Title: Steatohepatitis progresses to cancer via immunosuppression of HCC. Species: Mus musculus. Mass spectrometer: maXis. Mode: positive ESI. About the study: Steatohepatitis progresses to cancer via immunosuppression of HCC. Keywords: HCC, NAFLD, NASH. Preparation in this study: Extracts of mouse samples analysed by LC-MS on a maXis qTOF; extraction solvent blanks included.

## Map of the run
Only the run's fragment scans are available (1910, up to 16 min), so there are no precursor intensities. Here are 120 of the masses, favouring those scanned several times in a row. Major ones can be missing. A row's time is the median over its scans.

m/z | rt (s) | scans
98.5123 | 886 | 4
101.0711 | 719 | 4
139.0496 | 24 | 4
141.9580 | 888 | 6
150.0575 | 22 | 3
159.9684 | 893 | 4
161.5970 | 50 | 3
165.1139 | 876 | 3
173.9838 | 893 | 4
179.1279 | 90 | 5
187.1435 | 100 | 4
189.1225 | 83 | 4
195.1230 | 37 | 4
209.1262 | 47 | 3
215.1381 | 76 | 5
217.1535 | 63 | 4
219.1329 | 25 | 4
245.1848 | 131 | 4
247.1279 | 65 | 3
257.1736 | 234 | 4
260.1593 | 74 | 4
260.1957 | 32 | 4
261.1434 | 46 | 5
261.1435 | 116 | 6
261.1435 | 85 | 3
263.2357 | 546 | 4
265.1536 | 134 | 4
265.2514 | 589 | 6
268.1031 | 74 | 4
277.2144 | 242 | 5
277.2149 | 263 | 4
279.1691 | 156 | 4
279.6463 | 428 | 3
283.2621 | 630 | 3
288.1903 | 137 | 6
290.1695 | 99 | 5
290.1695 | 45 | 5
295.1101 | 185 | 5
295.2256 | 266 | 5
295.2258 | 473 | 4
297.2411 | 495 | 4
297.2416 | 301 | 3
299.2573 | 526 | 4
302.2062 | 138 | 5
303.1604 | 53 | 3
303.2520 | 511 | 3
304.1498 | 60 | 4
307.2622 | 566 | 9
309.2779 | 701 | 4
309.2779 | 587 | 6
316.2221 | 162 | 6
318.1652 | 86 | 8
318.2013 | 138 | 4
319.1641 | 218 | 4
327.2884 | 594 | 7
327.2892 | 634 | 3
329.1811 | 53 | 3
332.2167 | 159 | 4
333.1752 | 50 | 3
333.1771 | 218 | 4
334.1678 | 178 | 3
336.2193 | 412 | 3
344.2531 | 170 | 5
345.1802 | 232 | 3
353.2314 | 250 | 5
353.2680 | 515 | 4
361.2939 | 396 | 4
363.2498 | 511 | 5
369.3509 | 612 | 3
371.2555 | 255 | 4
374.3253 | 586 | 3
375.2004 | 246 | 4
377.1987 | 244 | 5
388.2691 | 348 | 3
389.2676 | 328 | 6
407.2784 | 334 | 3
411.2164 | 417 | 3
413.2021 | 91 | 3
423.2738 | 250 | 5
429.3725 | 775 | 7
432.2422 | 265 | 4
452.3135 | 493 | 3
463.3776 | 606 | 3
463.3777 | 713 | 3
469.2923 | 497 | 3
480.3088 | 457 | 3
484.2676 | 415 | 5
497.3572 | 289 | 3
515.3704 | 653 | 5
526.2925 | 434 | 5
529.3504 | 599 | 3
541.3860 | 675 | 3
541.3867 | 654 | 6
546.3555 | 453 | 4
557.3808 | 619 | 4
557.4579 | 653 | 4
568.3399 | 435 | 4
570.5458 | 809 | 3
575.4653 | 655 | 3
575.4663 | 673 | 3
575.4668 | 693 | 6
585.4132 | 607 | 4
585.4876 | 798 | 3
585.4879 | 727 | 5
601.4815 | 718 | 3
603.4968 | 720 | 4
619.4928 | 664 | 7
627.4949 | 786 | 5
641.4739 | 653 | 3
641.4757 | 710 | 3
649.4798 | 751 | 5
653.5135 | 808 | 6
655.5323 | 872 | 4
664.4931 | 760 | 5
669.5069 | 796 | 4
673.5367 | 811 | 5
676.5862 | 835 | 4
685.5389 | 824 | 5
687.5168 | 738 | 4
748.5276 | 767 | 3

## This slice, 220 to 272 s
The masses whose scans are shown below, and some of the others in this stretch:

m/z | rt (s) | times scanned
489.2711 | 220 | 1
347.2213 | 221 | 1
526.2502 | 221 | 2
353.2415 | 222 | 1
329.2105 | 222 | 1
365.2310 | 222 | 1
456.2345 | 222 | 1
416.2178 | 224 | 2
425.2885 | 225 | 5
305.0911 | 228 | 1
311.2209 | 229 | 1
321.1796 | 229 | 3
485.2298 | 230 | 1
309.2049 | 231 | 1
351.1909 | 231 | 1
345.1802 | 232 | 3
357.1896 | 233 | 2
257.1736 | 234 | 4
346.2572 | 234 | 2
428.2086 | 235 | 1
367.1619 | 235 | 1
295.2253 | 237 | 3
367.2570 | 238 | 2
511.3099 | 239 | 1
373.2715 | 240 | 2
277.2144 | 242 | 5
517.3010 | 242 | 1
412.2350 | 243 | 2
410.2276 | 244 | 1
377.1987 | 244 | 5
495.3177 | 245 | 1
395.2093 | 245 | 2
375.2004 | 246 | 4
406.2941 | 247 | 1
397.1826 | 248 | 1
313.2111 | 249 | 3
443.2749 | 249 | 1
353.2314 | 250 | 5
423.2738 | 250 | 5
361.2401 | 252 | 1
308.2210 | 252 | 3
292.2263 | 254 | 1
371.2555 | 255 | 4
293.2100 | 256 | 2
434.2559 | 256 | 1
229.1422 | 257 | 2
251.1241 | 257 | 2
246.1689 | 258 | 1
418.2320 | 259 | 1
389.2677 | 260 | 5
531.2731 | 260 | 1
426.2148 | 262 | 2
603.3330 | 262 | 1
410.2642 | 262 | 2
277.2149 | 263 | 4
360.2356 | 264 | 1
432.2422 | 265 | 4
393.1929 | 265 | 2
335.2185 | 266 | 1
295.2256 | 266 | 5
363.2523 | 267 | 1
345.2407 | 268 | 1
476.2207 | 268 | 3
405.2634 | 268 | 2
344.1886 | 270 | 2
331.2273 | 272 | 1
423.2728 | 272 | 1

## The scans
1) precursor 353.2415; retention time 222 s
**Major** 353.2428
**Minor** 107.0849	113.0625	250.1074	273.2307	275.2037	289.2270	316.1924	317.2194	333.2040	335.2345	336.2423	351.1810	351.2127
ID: Best ion formula, uncertain: C19H33N2O4+.
Peak assignments: 353.2428 precursor; 336.2423 C19H32N2O3+•; 335.2345 C19H31N2O3+; 317.2194 C19H29N2O2+; 289.2270 C18H29N2O+; 273.2307 C18H29N2+; 107.0849 C8H11+

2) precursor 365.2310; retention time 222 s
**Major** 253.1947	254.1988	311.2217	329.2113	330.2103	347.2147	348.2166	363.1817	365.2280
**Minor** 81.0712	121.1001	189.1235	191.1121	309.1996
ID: Ion C21H33O5+, likely [M+H]+ of C21H32O5; structure open. Some main peaks are unassigned, so the spectrum may be mixed.

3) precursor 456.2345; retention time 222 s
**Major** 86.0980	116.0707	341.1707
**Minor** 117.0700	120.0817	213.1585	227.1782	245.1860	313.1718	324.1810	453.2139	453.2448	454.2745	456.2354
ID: Fragments with one fitting formula: 117.0700 C9H9+, 116.0707 C5H10NO2+. No confident formula. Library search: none.

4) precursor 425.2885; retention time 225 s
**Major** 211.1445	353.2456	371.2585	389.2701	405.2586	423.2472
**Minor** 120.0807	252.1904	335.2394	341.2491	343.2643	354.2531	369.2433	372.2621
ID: Neutral losses: 2 H2O to 389.2701, 3 H2O to 371.2585. Fragments with one fitting formula: 120.0807 C8H10N+. Commonly read as 120.0807 (phenylalanine immonium), though other structures fit. No confident formula. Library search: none.

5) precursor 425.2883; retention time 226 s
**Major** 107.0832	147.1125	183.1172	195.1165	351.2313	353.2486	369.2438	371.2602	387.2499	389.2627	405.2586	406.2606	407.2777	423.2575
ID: Neutral losses: H2O to 407.2777. No confident formula. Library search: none.

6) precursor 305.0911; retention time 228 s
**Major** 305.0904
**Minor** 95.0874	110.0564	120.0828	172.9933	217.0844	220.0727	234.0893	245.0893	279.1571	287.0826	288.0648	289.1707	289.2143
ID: Best ion formula, uncertain: C18H13N2O3+.

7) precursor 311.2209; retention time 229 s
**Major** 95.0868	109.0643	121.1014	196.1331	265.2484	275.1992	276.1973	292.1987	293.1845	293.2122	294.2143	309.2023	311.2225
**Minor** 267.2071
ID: The ion is C18H31O4+.

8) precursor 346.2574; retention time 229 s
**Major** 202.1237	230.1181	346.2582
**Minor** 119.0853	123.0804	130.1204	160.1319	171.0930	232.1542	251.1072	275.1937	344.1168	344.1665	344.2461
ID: Best ion formula, uncertain: C18H36NO5+. The call may need more than this one scan.

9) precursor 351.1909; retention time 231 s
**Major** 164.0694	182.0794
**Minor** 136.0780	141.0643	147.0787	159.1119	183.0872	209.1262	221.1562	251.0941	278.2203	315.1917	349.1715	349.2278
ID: Ion C18H27N2O5+, likely [M+H]+ of C18H26N2O5; structure open. A better scan would help confirm this.
Peak assignments: 251.0941 C16H13NO2+•; 183.0872 C9H13NO3+•; 182.0794 C9H12NO3+; 164.0694 C9H10NO2+; 159.1119 C7H15N2O2+; 141.0643 C6H9N2O2+

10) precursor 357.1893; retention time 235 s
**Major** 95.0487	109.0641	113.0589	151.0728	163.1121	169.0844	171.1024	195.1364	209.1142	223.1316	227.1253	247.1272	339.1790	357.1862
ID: Neutral losses: H2O to 339.1790, C6H10O5 to 195.1364. Fragments with one fitting formula: 163.1121 C11H15O+. No confident formula. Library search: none.

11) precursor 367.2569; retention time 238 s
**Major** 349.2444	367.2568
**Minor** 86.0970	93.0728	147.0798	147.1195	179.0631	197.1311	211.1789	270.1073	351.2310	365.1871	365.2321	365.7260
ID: Fragments with one fitting formula: 86.0970 C5H12N+. Commonly read as 86.0970 (leucine or isoleucine immonium), though other structures fit. No confident formula. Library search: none.

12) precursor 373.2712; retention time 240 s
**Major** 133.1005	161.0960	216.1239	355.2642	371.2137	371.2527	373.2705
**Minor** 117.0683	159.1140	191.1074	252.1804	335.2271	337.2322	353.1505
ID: Best ion formula, uncertain: C24H37O3+. Some main peaks are unassigned, so the spectrum may be mixed.

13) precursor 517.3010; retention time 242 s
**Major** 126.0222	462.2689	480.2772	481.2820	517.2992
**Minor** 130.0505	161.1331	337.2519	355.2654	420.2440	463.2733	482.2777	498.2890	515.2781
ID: The ion is C26H46NO7S+. The selected precursor is its M+1 isotope peak.

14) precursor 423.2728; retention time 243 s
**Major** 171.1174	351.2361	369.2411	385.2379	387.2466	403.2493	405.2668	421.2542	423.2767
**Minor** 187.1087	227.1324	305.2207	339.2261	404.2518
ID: Neutral losses: 3 H2O to 369.2411. Fragments with one fitting formula: 171.1174 C13H15+. No confident formula. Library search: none.

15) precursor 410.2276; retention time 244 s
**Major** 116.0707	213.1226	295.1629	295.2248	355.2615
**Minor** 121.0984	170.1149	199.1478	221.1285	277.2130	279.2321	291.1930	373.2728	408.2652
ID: Tentatively CC(C)(C)OC(=O)N1CCCC1C(=O)N1CCCC1C(=O)N1CCCC1C(=O)O or a related isomer (C20H31N3O6, [M+H]+). A better scan would help confirm this.
Peak assignments: 295.2248 C18H31O3+; 295.1629 C15H23N2O4+; 279.2321 C18H31O2+; 221.1285 C12H17N2O2+; 213.1226 C10H17N2O3+; 199.1478 C15H19+; 116.0707 C5H10NO2+

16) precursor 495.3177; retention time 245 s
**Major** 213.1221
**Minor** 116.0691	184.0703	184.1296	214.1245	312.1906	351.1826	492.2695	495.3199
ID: Best ion formula, uncertain: C25H43N4O6+.
Peak assignments: 495.3199 precursor; 312.1906 C15H26N3O4+; 213.1221 C10H17N2O3+; 184.0703 C7H10N3O3+

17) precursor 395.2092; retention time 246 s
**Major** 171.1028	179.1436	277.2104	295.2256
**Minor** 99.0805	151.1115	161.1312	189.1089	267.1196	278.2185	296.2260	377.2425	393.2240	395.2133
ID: No confident formula. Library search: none.

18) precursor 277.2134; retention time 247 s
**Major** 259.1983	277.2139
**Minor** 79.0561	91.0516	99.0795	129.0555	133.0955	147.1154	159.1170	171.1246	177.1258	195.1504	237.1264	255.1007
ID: Best ion formula, uncertain: C18H29O2+. A better scan would help confirm this. Some main peaks are unassigned, so the spectrum may be mixed.

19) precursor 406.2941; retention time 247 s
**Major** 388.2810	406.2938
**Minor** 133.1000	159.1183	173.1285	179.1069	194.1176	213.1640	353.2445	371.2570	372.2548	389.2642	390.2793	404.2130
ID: The ion is C24H40NO4+.

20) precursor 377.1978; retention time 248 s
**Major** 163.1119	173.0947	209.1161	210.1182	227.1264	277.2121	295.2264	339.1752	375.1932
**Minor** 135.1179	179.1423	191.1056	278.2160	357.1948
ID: Fragments with one fitting formula: 163.1119 C11H15O+. No confident formula. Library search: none.

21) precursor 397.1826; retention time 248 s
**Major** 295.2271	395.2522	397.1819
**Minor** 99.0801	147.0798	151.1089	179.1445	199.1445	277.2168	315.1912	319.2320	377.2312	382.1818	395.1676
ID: Best ion formula, uncertain: C18H30NaO8+. Another ion of the same compound would help confirm this.

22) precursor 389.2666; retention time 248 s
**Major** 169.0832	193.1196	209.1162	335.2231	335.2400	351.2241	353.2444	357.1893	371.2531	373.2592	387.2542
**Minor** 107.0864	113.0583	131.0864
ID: Neutral losses: 2 H2O to 353.2444. Fragments with one fitting formula: 107.0864 C8H11+. No confident formula. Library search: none.

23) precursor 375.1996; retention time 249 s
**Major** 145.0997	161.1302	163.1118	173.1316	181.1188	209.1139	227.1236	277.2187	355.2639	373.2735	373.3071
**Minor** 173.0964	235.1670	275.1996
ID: Best ion formula, uncertain: C18H31O8+. Some main peaks are unassigned, so the spectrum may be mixed.

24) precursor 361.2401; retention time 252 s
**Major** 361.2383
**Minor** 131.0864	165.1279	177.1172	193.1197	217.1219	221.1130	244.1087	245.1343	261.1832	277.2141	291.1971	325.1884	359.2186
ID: Fragments with one fitting formula: 165.1279 C11H17O+. No confident formula. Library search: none.

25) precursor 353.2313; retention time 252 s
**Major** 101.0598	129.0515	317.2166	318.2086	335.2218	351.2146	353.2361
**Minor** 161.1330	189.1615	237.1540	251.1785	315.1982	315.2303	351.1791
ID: Neutral losses: H2O to 335.2218. Fragments with one fitting formula: 161.1330 C12H17+. No confident formula. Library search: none.

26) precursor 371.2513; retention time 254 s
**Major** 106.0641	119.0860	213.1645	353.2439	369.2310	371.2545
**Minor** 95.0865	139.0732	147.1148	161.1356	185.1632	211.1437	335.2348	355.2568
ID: Fragments with one fitting formula: 119.0860 C9H11+, 95.0865 C7H11+. No confident formula. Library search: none.

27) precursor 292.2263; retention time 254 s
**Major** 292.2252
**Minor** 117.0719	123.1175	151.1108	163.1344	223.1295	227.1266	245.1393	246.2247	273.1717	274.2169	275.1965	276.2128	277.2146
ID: The ion is C18H30NO2+.

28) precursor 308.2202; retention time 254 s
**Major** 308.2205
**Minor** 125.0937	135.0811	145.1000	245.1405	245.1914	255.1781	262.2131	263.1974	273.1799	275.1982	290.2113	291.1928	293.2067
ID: The ion is C18H30NO3+.

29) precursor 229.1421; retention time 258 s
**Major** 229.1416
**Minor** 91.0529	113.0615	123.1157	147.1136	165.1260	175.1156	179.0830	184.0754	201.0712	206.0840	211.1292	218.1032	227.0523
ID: Best ion formula, uncertain: C12H21O4+.

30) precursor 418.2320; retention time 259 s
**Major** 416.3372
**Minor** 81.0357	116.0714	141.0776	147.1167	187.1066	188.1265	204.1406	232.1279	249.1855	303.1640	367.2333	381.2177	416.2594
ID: Fragments with one fitting formula: 147.1167 C11H15+, 116.0714 C5H10NO2+. No confident formula. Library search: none.

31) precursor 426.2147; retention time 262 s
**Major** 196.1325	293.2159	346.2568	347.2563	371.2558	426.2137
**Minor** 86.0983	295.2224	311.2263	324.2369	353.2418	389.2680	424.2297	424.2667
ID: Neutral losses: SO3 to 346.2568. No confident formula. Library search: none.

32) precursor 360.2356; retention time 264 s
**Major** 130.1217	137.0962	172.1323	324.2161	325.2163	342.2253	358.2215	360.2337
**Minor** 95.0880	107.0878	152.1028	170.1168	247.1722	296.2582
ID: Neutral losses: H2O to 342.2253, 2 H2O to 324.2161. Tentative formulas, best first: C18H34NO6+ 0.89. If right, neutral C18H33NO6, [M+H]+. Under C18H34NO6+: peaks explained: 342.2253 C18H32NO5+, 324.2161 C18H30NO4+, 172.1323 C9H18NO2+, 170.1168 C9H16NO2+, 137.0962 C9H13O+, 130.1217 C7H16NO+. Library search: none.

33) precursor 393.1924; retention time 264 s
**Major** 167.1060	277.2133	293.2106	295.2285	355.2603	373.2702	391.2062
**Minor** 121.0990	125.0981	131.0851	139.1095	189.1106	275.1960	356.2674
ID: Fragments with one fitting formula: 131.0851 C10H11+. No confident formula. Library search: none.

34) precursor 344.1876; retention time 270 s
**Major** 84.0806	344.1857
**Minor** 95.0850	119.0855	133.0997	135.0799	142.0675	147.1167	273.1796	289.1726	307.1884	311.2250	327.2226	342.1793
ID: Fragments with one fitting formula: 147.1167 C11H15+, 119.0855 C9H11+, 95.0850 C7H11+, 84.0806 C5H10N+. Commonly read as 84.0806 (lysine or pipecolate immonium), though other structures fit. Tentative formulas, best first: C17H30NO4S+ 0.13. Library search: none.

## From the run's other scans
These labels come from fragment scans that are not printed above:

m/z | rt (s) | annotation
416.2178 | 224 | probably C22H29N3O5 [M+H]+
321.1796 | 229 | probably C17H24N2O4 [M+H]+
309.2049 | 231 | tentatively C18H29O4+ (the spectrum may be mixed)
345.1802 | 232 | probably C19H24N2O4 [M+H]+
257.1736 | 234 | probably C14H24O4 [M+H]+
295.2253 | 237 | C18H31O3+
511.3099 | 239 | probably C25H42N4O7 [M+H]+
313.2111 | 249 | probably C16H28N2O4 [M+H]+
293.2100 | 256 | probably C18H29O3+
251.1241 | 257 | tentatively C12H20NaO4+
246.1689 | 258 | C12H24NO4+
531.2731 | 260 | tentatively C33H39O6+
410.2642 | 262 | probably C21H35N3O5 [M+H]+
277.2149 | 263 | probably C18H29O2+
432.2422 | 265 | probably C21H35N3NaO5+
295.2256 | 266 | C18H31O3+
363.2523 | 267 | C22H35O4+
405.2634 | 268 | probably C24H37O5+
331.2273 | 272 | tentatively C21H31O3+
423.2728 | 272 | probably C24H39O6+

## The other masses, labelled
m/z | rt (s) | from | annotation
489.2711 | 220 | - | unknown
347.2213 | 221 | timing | probably [M+H-H2O]+ of the molecule that gives 365.2310 (C21H32O5)
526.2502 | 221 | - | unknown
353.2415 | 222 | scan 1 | tentatively C19H33N2O4+
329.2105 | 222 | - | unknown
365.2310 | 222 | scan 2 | probably C21H32O5 [M+H]+ (the spectrum may be mixed)
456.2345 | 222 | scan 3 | unknown
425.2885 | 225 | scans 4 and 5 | unknown
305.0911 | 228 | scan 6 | tentatively C18H13N2O3+
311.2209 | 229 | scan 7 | probably C18H31O4+
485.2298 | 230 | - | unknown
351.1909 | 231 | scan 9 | probably C18H26N2O5 [M+H]+
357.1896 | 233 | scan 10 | unknown
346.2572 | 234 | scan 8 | tentatively C18H36NO5+
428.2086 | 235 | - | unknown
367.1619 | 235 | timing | probably [M+Na]+ of the molecule that gives 345.1802 (C19H24N2O4)
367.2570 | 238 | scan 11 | unknown
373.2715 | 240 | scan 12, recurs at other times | tentatively C24H37O3+ (the spectrum may be mixed) (perhaps background, or a peak's tail)
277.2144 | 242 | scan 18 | tentatively C18H29O2+ (the spectrum may be mixed)
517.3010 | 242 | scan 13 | perhaps an isotope peak of C26H46NO7S+
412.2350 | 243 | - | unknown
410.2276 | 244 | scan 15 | tentatively CC(C)(C)OC(=O)N1CCCC1C(=O)N1CCCC1C(=O)N1CCCC1C(=O)O or an isomer, C20H31N3O6 [M+H]+
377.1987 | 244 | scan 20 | unknown
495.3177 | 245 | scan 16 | tentatively C25H43N4O6+
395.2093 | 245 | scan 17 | unknown
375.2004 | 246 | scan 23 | tentatively C18H31O8+ (the spectrum may be mixed)
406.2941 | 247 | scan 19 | probably C24H40NO4+
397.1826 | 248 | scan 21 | tentatively C18H30NaO8+
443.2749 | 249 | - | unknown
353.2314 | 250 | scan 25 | unknown
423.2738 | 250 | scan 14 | unknown
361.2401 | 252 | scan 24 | unknown
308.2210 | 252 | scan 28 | probably C18H30NO3+
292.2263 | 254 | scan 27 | probably C18H30NO2+
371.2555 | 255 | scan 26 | unknown
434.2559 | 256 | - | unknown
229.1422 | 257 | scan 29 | tentatively C12H21O4+
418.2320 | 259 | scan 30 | unknown
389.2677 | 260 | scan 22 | unknown
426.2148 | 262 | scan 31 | unknown
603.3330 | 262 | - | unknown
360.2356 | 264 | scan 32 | unknown
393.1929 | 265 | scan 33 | unknown
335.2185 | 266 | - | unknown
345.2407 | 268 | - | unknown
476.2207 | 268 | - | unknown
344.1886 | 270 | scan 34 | unknown

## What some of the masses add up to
- At 222 s, 2 masses probably come from one molecule, C21H32O5: 365.2310 [M+H]+ and 347.2213 [M+H-H2O]+.
- At 232 s, 2 masses probably come from one molecule, C19H24N2O4: 345.1802 [M+H]+ and 367.1619 [M+Na]+.